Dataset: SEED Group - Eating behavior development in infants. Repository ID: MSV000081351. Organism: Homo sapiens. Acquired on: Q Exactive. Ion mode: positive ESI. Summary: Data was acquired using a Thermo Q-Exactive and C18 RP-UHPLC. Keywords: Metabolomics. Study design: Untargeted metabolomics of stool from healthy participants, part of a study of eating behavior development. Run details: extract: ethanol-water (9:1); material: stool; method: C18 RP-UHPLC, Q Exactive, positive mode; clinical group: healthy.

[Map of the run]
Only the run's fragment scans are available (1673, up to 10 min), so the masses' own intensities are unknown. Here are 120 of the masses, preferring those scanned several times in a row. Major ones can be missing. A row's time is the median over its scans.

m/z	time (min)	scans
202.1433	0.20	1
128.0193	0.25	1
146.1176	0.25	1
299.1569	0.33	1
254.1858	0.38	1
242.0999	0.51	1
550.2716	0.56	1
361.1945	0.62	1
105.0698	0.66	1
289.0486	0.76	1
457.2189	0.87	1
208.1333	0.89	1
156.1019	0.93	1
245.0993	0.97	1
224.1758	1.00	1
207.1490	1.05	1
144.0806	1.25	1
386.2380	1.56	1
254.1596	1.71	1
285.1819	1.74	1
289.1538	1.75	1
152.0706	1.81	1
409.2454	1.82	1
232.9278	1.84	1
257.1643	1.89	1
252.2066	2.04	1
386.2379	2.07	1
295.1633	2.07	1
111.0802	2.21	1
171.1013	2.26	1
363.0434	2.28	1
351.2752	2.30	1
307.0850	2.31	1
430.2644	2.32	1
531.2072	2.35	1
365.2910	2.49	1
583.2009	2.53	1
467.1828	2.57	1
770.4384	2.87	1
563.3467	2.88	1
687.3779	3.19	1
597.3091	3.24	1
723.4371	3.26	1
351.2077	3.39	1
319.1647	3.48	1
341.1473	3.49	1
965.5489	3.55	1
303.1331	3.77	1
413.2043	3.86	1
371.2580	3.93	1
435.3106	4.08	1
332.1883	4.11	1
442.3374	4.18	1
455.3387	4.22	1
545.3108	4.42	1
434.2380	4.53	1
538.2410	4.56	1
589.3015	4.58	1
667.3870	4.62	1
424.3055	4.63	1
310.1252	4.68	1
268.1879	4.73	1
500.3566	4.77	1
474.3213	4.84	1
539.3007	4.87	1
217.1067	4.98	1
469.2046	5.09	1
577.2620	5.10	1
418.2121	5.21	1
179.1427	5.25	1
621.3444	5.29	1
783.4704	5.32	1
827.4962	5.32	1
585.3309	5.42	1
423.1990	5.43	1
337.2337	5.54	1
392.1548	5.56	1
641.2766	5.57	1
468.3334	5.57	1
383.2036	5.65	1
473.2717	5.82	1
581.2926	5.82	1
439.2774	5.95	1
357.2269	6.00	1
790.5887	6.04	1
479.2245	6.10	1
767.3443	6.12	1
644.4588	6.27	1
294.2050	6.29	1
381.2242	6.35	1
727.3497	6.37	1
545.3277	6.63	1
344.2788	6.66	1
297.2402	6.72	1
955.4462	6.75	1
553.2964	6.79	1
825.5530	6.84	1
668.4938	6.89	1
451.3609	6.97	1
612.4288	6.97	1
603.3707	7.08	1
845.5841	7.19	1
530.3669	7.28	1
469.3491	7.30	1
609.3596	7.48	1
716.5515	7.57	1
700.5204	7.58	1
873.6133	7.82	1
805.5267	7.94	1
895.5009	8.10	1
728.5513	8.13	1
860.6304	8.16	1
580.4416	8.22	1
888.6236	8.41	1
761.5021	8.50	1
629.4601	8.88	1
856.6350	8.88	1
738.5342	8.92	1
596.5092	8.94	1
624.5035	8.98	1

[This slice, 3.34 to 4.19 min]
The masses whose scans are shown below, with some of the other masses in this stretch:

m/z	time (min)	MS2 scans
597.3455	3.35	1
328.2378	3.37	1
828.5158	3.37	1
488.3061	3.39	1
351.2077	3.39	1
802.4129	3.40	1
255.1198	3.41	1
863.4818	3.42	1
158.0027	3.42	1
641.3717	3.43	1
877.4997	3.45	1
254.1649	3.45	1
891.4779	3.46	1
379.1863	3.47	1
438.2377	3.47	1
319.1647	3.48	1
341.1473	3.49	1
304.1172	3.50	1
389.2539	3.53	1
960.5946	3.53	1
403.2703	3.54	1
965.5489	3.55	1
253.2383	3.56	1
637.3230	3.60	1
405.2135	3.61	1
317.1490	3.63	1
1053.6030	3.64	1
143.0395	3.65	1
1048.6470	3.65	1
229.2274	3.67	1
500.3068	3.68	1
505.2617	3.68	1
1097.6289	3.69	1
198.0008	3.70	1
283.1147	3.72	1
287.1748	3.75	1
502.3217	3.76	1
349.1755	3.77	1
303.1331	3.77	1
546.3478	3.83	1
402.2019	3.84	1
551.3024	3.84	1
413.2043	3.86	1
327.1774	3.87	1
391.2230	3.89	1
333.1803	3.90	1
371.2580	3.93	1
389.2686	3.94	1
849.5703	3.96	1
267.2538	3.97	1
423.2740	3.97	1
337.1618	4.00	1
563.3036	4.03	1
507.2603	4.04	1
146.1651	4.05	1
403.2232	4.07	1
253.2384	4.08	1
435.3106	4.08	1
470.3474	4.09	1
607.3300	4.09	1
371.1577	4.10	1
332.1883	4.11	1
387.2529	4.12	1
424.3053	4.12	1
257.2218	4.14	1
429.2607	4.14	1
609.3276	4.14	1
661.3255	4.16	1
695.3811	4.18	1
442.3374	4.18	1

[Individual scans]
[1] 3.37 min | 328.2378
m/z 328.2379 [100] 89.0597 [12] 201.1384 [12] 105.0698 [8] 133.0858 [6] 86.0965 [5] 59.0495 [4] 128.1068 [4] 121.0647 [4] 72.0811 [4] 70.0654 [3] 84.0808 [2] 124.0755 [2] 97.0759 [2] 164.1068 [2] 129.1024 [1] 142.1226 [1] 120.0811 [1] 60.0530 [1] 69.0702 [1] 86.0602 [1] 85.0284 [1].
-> Fragments with one fitting formula: 142.1226 C8H16NO+, 129.1024 C6H13N2O+, 121.0647 C8H9O+, 120.0811 C8H10N+, 105.0698 C8H9+, 97.0759 C5H9N2+, 89.0597 C4H9O2+, 86.0965 C5H12N+, 86.0602 C4H8NO+, 85.0284 C4H5O2+, 84.0808 C5H10N+, 72.0811 C4H10N+, 70.0654 C4H8N+, 69.0702 C5H9+, 59.0495 C3H7O+. Possible markers: 89.0597 (polyethylene glycol unit), 86.0965 (leucine or isoleucine immonium), 84.0808 (lysine or pipecolate immonium). No confident formula. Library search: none.

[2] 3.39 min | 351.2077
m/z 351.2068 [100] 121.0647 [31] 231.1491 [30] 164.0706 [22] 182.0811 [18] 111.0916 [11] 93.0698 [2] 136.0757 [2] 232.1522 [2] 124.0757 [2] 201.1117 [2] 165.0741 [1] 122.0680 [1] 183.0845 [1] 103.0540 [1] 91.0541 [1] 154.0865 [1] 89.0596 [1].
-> Composition C22H27N2O2+; not identified further.
Peak formulas, by exact mass:
  351.2068: precursor
  231.1491: C14H19N2O+
  164.0706: C9H10NO2+
  136.0757: C8H10NO+
  124.0757: C7H10NO+
  121.0647: C8H9O+
  111.0916: C6H11N2+
  93.0698: C7H9+

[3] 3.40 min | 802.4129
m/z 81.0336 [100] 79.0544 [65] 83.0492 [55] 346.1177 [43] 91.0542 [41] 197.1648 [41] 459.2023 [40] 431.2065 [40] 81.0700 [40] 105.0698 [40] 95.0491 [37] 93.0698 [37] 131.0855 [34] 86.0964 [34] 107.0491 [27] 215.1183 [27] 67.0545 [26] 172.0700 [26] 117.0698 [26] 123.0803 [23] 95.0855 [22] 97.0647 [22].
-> Fragments with one fitting formula: 131.0855 C10H11+, 117.0698 C9H9+, 107.0491 C7H7O+, 105.0698 C8H9+, 97.0647 C6H9O+, 95.0855 C7H11+, 95.0491 C6H7O+, 93.0698 C7H9+, 91.0542 C7H7+, 86.0964 C5H12N+, 83.0492 C5H7O+, 81.0700 C6H9+, 81.0336 C5H5O+, 79.0544 C6H7+, 67.0545 C5H7+. Possible markers: 91.0542 (benzyl or tropylium), 86.0964 (leucine or isoleucine immonium). No confident formula. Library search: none.

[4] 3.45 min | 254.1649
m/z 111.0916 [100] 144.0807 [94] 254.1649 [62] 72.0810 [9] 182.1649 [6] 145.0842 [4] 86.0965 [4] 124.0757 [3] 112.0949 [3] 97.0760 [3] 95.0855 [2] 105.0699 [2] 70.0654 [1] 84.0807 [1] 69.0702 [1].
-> C16H20N3+; most likely C16H19N3 as [M+H]+. No structure assigned.
Peak formulas, by exact mass:
  254.1649: precursor
  144.0807: C10H10N+
  111.0916: C6H11N2+
  72.0810: C4H10N+

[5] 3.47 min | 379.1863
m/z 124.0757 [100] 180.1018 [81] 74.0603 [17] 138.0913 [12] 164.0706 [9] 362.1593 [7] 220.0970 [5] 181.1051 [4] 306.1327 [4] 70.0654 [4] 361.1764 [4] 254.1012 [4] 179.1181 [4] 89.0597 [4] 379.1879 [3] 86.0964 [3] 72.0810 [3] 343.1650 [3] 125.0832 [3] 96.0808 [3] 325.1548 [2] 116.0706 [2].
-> C19H27N2O6+; most likely C19H26N2O6 as [M+H]+. No structure assigned.
Peak formulas, by exact mass:
  379.1879: precursor
  362.1593: C19H24NO6+
  306.1327: C16H20NO5+
  220.0970: C12H14NO3+
  180.1018: C10H14NO2+
  164.0706: C9H10NO2+
  138.0913: C8H12NO+
  124.0757: C7H10NO+
  74.0603: C3H8NO+
  70.0654: C4H8N+

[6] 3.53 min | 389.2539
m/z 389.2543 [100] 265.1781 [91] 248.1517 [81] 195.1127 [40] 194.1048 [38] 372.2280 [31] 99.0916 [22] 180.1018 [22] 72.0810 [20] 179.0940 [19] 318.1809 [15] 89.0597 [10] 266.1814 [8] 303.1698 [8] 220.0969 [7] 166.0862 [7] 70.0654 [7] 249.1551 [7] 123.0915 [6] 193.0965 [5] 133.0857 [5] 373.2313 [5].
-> Tentative composition C21H33N4O3+. Another ion of the same compound would help confirm this.
Peak formulas, by exact mass:
  389.2543: precursor
  372.2280: C21H30N3O3+
  318.1809: C17H24N3O3+
  303.1698: C17H23N2O3+
  265.1781: C14H23N3O2+•
  248.1517: C14H20N2O2+•
  220.0969: C12H14NO3+
  195.1127: C10H15N2O2+
  194.1048: C10H14N2O2+•
  193.0965: C10H13N2O2+
  180.1018: C10H14NO2+
  179.0940: C10H13NO2+•
  166.0862: C9H12NO2+
  123.0915: C7H11N2+
  99.0916: C5H11N2+
  72.0810: C4H10N+
  70.0654: C4H8N+

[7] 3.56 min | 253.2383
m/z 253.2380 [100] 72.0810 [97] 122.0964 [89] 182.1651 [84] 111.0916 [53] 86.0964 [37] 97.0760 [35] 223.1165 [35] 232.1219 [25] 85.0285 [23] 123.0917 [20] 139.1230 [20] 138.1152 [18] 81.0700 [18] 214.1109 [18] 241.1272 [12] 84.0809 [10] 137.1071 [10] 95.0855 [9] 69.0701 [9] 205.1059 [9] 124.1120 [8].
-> Fragments with one fitting formula: 139.1230 C8H15N2+, 137.1071 C8H13N2+, 124.1120 C8H14N+, 123.0917 C7H11N2+, 122.0964 C8H12N+, 111.0916 C6H11N2+, 97.0760 C5H9N2+, 86.0964 C5H12N+, 84.0809 C5H10N+, 72.0810 C4H10N+. Possible markers: 86.0964 (leucine or isoleucine immonium). Formula candidates: C14H29N4+, score 0.18. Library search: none.

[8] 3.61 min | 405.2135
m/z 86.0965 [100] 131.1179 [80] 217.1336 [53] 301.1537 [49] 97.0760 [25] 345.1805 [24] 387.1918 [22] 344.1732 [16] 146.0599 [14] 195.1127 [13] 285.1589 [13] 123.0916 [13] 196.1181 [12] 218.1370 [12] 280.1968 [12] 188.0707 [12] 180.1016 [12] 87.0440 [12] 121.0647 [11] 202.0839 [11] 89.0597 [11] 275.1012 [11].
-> Fragments with one fitting formula: 131.1179 C6H15N2O+, 123.0916 C7H11N2+, 121.0647 C8H9O+, 97.0760 C5H9N2+, 89.0597 C4H9O2+, 87.0440 C4H7O2+, 86.0965 C5H12N+. Possible markers: 86.0965 (leucine or isoleucine immonium). Formula candidates: C20H29N4O5+, score 0.11. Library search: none.

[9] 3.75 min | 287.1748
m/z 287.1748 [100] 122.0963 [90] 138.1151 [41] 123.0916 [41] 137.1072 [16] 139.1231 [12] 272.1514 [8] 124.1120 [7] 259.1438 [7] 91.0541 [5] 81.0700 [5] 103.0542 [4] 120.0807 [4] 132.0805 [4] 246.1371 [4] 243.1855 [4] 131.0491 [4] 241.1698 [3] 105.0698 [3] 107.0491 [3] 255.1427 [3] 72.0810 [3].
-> C17H23N2O2+; most likely C17H22N2O2 as [M+H]+. No structure assigned.
Peak formulas, by exact mass:
  287.1748: precursor
  259.1438: C15H19N2O2+
  139.1231: C8H15N2+
  137.1072: C8H13N2+
  132.0805: C9H10N+
  124.1120: C8H14N+
  123.0916: C7H11N2+
  122.0963: C8H12N+
  120.0807: C8H10N+
  103.0542: C8H7+
  91.0541: C7H7+
  81.0700: C6H9+

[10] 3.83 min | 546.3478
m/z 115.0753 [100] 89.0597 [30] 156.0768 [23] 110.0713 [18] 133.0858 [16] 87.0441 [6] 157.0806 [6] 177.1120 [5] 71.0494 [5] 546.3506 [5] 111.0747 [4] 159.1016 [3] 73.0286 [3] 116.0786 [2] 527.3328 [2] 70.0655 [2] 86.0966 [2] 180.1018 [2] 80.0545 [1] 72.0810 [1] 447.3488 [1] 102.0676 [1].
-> C24H52NO12+; most likely C24H48O12 as [M+NH4]+. No structure assigned.
Ranked candidates for C24H48O12 [M+NH4]+:
  CC(C)C(=O)OCCOCCOCCOCCOCCOCCOCCOCCOCCOCCO 34%
  CCCC(=O)OCCOCCOCCOCCOCCOCCOCCOCCOCCOCCO (in silico) 9%
  C=COCCOCCOCCOCCOCCOCCOCCOCCOCCOCCOCCO 5%
  other 52%
Peak formulas, by exact mass:
  546.3506: precursor
  177.1120: C8H17O4+
  115.0753: C6H11O2+
  89.0597: C4H9O2+
  87.0441: C4H7O2+
  71.0494: C4H7O+

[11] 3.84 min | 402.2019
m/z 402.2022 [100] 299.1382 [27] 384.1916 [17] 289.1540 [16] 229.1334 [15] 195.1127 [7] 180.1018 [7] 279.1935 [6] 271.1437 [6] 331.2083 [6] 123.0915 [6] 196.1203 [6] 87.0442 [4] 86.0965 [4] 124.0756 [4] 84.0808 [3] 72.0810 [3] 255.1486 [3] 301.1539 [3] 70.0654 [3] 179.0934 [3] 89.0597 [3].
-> C21H28N3O5+; most likely C21H27N3O5 as [M+H]+. No structure assigned.
Peak formulas, by exact mass:
  402.2022: precursor
  384.1916: C21H26N3O4+
  301.1539: C17H21N2O3+
  299.1382: C17H19N2O3+
  289.1540: C16H21N2O3+
  279.1935: C15H25N3O2+•
  271.1437: C16H19N2O2+
  255.1486: C16H19N2O+
  229.1334: C14H17N2O+
  196.1203: C10H16N2O2+•
  195.1127: C10H15N2O2+
  180.1018: C10H14NO2+
  124.0756: C7H10NO+
  123.0915: C7H11N2+
  87.0442: C4H7O2+
  86.0965: C5H12N+
  84.0808: C5H10N+
  72.0810: C4H10N+
  70.0654: C4H8N+

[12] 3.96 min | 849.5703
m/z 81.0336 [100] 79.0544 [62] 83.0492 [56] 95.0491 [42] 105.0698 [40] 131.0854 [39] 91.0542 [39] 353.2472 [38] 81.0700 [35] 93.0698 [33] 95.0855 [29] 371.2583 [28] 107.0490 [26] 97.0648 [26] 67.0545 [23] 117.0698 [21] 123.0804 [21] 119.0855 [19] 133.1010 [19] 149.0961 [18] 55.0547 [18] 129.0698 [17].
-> Tentative composition C48H81O12+.
Peak formulas, by exact mass:
  371.2583: C24H35O3+
  353.2472: C24H33O2+
  149.0961: C10H13O+
  131.0854: C10H11+
  129.0698: C10H9+
  123.0804: C8H11O+
  119.0855: C9H11+
  117.0698: C9H9+
  107.0490: C7H7O+
  105.0698: C8H9+
  97.0648: C6H9O+
  95.0855: C7H11+
  95.0491: C6H7O+
  93.0698: C7H9+
  91.0542: C7H7+
  83.0492: C5H7O+
  81.0700: C6H9+
  81.0336: C5H5O+
  79.0544: C6H7+
  67.0545: C5H7+
  55.0547: C4H7+

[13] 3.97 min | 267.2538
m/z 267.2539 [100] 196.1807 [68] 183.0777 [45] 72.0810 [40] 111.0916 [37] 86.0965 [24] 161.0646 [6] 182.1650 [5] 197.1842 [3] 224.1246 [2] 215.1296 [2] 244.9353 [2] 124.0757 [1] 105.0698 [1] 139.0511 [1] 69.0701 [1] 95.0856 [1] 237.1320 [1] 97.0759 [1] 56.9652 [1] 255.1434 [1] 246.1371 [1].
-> Tentative composition C15H31N4+.
Peak formulas, by exact mass:
  267.2539: precursor
  196.1807: C11H22N3+
  182.1650: C10H20N3+
  111.0916: C6H11N2+
  86.0965: C5H12N+
  72.0810: C4H10N+

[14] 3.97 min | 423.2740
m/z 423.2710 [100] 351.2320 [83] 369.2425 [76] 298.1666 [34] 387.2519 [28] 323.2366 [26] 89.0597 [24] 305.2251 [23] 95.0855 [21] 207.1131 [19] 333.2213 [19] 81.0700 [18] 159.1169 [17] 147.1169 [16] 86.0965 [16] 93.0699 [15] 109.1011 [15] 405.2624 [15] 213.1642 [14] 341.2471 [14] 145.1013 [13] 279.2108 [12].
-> Precursor loses H2O to 405.2624, 2 H2O to 387.2519, 3 H2O to 369.2425. Fragments with one fitting formula: 159.1169 C12H15+, 147.1169 C11H15+, 145.1013 C11H13+, 109.1011 C8H13+, 95.0855 C7H11+, 93.0699 C7H9+, 89.0597 C4H9O2+, 86.0965 C5H12N+, 81.0700 C6H9+. Possible markers: 89.0597 (polyethylene glycol unit), 86.0965 (leucine or isoleucine immonium). No confident formula. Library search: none.

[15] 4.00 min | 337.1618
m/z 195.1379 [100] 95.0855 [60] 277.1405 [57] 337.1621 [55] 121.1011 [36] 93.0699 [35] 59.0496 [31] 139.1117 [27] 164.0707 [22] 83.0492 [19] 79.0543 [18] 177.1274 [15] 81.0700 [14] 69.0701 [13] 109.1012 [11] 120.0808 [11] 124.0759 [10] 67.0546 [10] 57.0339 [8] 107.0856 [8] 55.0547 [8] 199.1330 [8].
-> Precursor loses C2H4O2 to 277.1405. Fragments with one fitting formula: 139.1117 C9H15O+, 124.0759 C7H10NO+, 121.1011 C9H13+, 120.0808 C8H10N+, 109.1012 C8H13+, 107.0856 C8H11+, 95.0855 C7H11+, 93.0699 C7H9+, 83.0492 C5H7O+, 81.0700 C6H9+, 79.0543 C6H7+, 69.0701 C5H9+, 67.0546 C5H7+, 59.0496 C3H7O+, 57.0339 C3H5O+, 55.0547 C4H7+. Formula candidates: C13H25N2O8+, score 0.10. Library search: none.

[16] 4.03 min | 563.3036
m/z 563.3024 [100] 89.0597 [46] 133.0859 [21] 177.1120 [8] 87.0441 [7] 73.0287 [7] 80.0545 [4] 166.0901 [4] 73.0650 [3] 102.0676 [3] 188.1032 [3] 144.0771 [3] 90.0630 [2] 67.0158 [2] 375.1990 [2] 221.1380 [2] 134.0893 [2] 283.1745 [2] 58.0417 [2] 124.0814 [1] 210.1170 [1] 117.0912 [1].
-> C25H48NaO12+; most likely C25H48O12 as [M+Na]+. No structure assigned. Another ion of the same compound would help confirm this.
Peak formulas, by exact mass:
  563.3024: precursor
  375.1990: C16H32NaO8+
  221.1380: C10H21O5+
  177.1120: C8H17O4+
  89.0597: C4H9O2+
  87.0441: C4H7O2+
  73.0650: C4H9O+
  73.0287: C3H5O2+
  67.0158: C2H4NaO+

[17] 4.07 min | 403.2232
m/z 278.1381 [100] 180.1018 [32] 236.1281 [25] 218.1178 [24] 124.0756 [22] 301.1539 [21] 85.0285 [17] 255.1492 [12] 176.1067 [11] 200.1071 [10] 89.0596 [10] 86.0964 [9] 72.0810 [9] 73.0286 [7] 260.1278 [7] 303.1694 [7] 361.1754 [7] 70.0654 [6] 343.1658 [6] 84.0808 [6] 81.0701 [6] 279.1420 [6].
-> Fragments with one fitting formula: 89.0596 C4H9O2+, 86.0964 C5H12N+, 85.0285 C4H5O2+, 84.0808 C5H10N+, 81.0701 C6H9+, 73.0286 C3H5O2+, 72.0810 C4H10N+, 70.0654 C4H8N+. Formula candidates: C22H31N2O5+, score 0.29. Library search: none.

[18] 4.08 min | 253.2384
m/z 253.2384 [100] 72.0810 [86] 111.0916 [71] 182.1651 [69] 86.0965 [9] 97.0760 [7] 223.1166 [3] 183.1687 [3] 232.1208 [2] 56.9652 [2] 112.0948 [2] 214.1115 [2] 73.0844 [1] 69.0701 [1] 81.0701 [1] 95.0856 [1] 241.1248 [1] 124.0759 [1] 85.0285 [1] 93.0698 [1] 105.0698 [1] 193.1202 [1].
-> Tentative composition C14H29N4+.
Peak formulas, by exact mass:
  253.2384: precursor
  182.1651: C10H20N3+
  111.0916: C6H11N2+
  97.0760: C5H9N2+
  86.0965: C5H12N+
  72.0810: C4H10N+

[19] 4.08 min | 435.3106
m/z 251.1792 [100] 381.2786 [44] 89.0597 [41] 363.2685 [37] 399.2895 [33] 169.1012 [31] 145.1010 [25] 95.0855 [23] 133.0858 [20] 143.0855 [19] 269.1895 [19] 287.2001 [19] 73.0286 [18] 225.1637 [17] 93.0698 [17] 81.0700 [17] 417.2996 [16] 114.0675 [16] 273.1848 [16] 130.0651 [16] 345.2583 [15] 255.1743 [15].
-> Tentative composition C26H43O5+.
Peak formulas, by exact mass:
  417.2996: C26H41O4+
  399.2895: C26H39O3+
  381.2786: C26H37O2+
  363.2685: C26H35O+
  345.2583: C26H33+
  287.2001: C19H27O2+
  273.1848: C18H25O2+
  225.1637: C17H21+
  169.1012: C13H13+
  145.1010: C11H13+
  143.0855: C11H11+
  95.0855: C7H11+
  93.0698: C7H9+
  81.0700: C6H9+
  73.0286: C3H5O2+

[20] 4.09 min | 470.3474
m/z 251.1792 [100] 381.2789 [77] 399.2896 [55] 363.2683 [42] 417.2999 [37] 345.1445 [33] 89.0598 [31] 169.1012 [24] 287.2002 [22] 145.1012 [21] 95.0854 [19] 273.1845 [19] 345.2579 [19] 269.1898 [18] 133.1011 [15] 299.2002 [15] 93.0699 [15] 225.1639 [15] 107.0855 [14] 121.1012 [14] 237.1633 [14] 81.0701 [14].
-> C26H48NO6+; most likely C26H44O6 as [M+NH4]+. No structure assigned.
Ranked candidates for C26H44O6 [M+NH4]+:
  CCC1C(O)C2C(CC(O)C3(C)C2CC(O)C3C(C)CCC(=O)O)C2(C)CCC(O)CC12 9%
  CC(C=CC(C)C1CC(O)C2C1(C)CCC1C3(C)CCC(O)C(O)C3C(O)CC12O)CO 3%
  other 88%
Peak formulas, by exact mass:
  417.2999: C26H41O4+
  399.2896: C26H39O3+
  381.2789: C26H37O2+
  251.1792: C19H23+
  237.1633: C18H21+
  225.1639: C17H21+
  169.1012: C13H13+
  145.1012: C11H13+
  121.1012: C9H13+
  107.0855: C8H11+
  95.0854: C7H11+
  93.0699: C7H9+
  81.0701: C6H9+

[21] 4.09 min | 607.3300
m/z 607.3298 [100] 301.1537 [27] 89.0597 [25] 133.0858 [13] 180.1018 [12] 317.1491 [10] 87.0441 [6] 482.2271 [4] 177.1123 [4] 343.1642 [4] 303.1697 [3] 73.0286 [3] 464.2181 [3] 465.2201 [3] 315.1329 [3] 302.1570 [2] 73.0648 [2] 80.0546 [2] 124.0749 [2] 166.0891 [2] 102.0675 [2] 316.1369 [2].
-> Tentative composition C29H51O13+. A better scan would help confirm this.

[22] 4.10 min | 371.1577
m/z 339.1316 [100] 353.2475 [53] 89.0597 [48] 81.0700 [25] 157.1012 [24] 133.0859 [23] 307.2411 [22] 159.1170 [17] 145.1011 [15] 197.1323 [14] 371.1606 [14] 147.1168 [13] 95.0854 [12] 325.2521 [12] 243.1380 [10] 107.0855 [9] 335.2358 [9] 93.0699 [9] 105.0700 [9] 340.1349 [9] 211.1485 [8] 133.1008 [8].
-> Tentative composition C16H26NaO8+. What was isolated is the M+2 isotope of that ion.

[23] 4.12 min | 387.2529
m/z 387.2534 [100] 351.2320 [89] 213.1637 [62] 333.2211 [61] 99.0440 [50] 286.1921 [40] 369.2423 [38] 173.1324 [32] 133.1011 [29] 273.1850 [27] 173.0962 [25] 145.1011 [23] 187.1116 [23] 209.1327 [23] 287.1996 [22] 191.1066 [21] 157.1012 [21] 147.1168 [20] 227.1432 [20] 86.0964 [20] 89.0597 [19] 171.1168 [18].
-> Precursor loses H2O to 369.2423, 2 H2O to 351.2320, 3 H2O to 333.2211. Fragments with one fitting formula: 173.1324 C13H17+, 171.1168 C13H15+, 157.1012 C12H13+, 147.1168 C11H15+, 145.1011 C11H13+, 99.0440 C5H7O2+, 89.0597 C4H9O2+, 86.0964 C5H12N+. Possible markers: 89.0597 (polyethylene glycol unit), 86.0964 (leucine or isoleucine immonium). No confident formula. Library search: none.

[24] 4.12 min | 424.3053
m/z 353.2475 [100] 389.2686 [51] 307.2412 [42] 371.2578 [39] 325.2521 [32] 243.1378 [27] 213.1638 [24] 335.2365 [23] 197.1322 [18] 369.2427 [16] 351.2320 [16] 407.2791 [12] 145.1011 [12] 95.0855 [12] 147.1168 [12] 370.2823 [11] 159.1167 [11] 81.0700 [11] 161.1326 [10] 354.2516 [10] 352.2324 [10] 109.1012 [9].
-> 3-alpha-7-beta-12-keto, CC(CCC(=O)O)C1CCC2C3C(O)CC4CC(O)CCC4(C)C3CC(=O)C12C or a close isomer (C24H38O5, [M+NH4]+).
Ranked candidates for C24H38O5 [M+NH4]+:
  3-alpha-7-beta-12-keto, CC(CCC(=O)O)C1CCC2C3C(O)CC4CC(O)CCC4(C)C3CC(=O)C12C 38%
  other 62%
Peak formulas, by exact mass:
  407.2791: C24H39O5+
  389.2686: C24H37O4+
  371.2578: C24H35O3+
  353.2475: C24H33O2+
  335.2365: C24H31O+
  325.2521: C23H33O+
  307.2412: C23H31+
  213.1638: C16H21+
  197.1322: C15H17+
  161.1326: C12H17+
  159.1167: C12H15+
  147.1168: C11H15+
  145.1011: C11H13+
  109.1012: C8H13+
  95.0855: C7H11+
  81.0700: C6H9+

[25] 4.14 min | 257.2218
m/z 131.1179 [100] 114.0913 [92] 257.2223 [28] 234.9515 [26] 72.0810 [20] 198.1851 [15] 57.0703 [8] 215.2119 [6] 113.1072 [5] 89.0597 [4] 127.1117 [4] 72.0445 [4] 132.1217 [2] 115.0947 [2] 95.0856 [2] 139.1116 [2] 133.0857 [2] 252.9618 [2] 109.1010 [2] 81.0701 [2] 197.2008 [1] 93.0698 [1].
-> C14H29N2O2+; most likely C14H28N2O2 as [M+H]+. No structure assigned. Class: Carboxylic acids and derivatives.
Ranked candidates for C14H28N2O2 [M+H]+:
  CCCCCCCC(=O)NCCCCNC(C)=O (in silico) 22%
  other 78%
Peak formulas, by exact mass:
  257.2223: precursor
  215.2119: C12H27N2O+
  198.1851: C12H24NO+
  131.1179: C6H15N2O+
  114.0913: C6H12NO+
  113.1072: C6H13N2+
  72.0810: C4H10N+
  57.0703: C4H9+

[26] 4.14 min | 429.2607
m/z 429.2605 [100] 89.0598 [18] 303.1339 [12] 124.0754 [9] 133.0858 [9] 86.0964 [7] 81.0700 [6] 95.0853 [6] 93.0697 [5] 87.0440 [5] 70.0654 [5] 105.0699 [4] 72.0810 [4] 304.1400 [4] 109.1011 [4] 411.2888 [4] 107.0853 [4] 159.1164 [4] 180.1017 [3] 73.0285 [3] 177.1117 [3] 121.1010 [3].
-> Appears at about the same time as scan 24, and the two masses fit one molecule, C24H38O5, as [M+NH4]+ there and [M+Na]+ here. From this scan alone: Fragments with one fitting formula: 159.1164 C12H15+, 121.1010 C9H13+, 109.1011 C8H13+, 107.0853 C8H11+, 105.0699 C8H9+, 95.0853 C7H11+, 93.0697 C7H9+, 89.0598 C4H9O2+, 87.0440 C4H7O2+, 86.0964 C5H12N+, 81.0700 C6H9+, 73.0285 C3H5O2+, 72.0810 C4H10N+, 70.0654 C4H8N+. Possible markers: 89.0598 (polyethylene glycol unit), 86.0964 (leucine or isoleucine immonium), 70.0654 (proline immonium). No confident formula. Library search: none.

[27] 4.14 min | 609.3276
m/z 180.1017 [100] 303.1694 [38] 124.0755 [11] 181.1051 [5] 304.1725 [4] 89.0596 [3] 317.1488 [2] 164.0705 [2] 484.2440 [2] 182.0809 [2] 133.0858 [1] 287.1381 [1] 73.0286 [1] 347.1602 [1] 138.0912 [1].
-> Tentative composition C33H45N4O7+. Class: Tetrapyrroles and derivatives.
Peak formulas, by exact mass:
  303.1694: C17H23N2O3+
  180.1017: C10H14NO2+
  124.0755: C7H10NO+

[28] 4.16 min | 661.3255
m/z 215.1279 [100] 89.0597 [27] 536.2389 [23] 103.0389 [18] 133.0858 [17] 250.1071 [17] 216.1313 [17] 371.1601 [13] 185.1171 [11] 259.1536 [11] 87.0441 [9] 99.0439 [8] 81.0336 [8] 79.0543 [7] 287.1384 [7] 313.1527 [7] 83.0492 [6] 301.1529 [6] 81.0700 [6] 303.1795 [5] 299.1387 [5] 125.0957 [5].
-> Fragments with one fitting formula: 103.0389 C4H7O3+, 89.0597 C4H9O2+, 87.0441 C4H7O2+, 83.0492 C5H7O+, 81.0700 C6H9+, 81.0336 C5H5O+, 79.0543 C6H7+. Possible markers: 89.0597 (polyethylene glycol unit). No confident formula. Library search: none.

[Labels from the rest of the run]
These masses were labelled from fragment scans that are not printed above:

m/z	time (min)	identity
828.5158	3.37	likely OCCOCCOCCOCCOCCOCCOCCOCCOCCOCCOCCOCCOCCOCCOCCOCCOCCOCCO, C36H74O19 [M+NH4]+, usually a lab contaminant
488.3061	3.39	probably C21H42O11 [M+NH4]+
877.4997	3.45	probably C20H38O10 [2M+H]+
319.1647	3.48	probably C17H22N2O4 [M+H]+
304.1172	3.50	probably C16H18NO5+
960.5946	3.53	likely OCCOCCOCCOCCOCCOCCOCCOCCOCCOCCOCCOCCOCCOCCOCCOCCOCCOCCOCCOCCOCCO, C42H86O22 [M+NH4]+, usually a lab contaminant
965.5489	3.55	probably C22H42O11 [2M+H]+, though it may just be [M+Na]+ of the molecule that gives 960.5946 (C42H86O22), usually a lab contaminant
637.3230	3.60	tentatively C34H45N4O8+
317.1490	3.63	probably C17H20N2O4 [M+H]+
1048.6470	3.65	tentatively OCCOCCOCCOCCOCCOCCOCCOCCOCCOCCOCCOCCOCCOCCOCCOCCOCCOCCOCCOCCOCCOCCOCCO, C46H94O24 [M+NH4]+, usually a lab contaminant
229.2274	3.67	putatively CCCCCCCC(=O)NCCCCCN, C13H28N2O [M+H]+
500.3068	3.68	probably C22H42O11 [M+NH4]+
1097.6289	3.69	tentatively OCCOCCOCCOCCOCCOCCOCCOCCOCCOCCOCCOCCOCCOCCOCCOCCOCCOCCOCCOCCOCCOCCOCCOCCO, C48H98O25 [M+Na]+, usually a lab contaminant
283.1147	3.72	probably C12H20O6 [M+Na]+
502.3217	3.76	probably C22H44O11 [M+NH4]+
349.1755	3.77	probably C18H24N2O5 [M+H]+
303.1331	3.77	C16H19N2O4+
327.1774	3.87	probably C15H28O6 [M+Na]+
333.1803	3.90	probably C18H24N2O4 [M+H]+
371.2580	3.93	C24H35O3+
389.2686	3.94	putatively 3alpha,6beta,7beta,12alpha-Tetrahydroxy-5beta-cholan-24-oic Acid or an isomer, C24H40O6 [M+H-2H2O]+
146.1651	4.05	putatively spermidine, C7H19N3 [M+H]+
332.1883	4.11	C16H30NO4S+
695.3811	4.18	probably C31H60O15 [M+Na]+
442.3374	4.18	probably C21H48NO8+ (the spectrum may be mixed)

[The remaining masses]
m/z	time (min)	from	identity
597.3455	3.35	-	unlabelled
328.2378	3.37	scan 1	unlabelled
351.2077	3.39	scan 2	C22H27N2O2+
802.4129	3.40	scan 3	unlabelled
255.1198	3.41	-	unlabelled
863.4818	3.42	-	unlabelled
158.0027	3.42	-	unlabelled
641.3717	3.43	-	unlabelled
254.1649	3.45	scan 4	probably C16H19N3 [M+H]+
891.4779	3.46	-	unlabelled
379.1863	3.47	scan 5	probably C19H26N2O6 [M+H]+
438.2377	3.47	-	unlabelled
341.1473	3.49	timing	probably [M+Na]+ of the molecule that gives 319.1647 (C17H22N2O4)
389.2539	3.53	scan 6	tentatively C21H33N4O3+
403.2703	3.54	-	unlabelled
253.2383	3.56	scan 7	unlabelled
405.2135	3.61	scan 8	unlabelled
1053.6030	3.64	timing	probably [M+Na]+ of the molecule that gives 1048.6470 (C46H94O24), usually a lab contaminant
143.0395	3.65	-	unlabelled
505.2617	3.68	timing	probably [M+Na]+ of the molecule that gives 500.3068 (C22H42O11)
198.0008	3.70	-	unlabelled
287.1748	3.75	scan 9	probably C17H22N2O2 [M+H]+
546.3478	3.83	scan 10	probably C24H48O12 [M+NH4]+
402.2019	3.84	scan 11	probably C21H27N3O5 [M+H]+
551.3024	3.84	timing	probably [M+Na]+ of the molecule that gives 546.3478 (C24H48O12)
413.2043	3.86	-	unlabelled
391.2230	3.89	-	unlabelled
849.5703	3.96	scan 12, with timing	probably [2M+H]+ of the molecule that gives 389.2686 (C24H40O6)
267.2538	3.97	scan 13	tentatively C15H31N4+
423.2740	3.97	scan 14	unlabelled
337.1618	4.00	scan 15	unlabelled
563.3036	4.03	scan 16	probably C25H48O12 [M+Na]+
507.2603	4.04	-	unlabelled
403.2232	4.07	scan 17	unlabelled
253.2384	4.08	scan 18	tentatively C14H29N4+
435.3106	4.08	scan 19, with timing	probably [M+H-H2O]+ of the molecule that gives 470.3474 (C26H44O6)
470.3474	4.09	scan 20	probably C26H44O6 [M+NH4]+
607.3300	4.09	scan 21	tentatively C29H51O13+
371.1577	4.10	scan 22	perhaps an isotope peak of C16H26NaO8+
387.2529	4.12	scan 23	unlabelled
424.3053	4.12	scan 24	3-alpha-7-beta-12-keto or an isomer, C24H38O5 [M+NH4]+
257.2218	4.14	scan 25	probably C14H28N2O2 [M+H]+
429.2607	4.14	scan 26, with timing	probably [M+Na]+ of the molecule that gives 424.3053 (3-alpha-7-beta-12-keto or an isomer)
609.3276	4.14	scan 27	tentatively C33H45N4O7+
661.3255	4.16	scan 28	unlabelled

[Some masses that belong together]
- At 3.48 min, 2 masses probably come from one molecule, C17H22N2O4: 319.1647 [M+H]+ and 341.1473 [M+Na]+.
- At 3.65 min, 2 masses probably come from one molecule, tentatively OCCOCCOCCOCCOCCOCCOCCOCCOCCOCCOCCOCCOCCOCCOCCOCCOCCOCCOCCOCCOCCOCCOCCO (C46H94O24), usually a lab contaminant: 1048.6470 [M+NH4]+ and 1053.6030 [M+Na]+.
- At 3.68 min, 2 masses probably come from one molecule, C22H42O11: 500.3068 [M+NH4]+ and 505.2617 [M+Na]+.
- At 3.83 min, 2 masses probably come from one molecule, C24H48O12: 546.3478 [M+NH4]+ and 551.3024 [M+Na]+.
- At 3.94 min, 2 masses probably come from one molecule, putatively 3alpha,6beta,7beta,12alpha-Tetrahydroxy-5beta-cholan-24-oic Acid or an isomer (C24H40O6): 389.2686 [M+H-2H2O]+ and 849.5703 [2M+H]+.
- At 4.09 min, 2 masses probably come from one molecule, C26H44O6: 470.3474 [M+NH4]+ and 435.3106 [M+H-H2O]+.
- At 4.12 min, 2 masses probably come from one molecule, 3-alpha-7-beta-12-keto or an isomer (C24H38O5): 424.3053 [M+NH4]+ and 429.2607 [M+Na]+.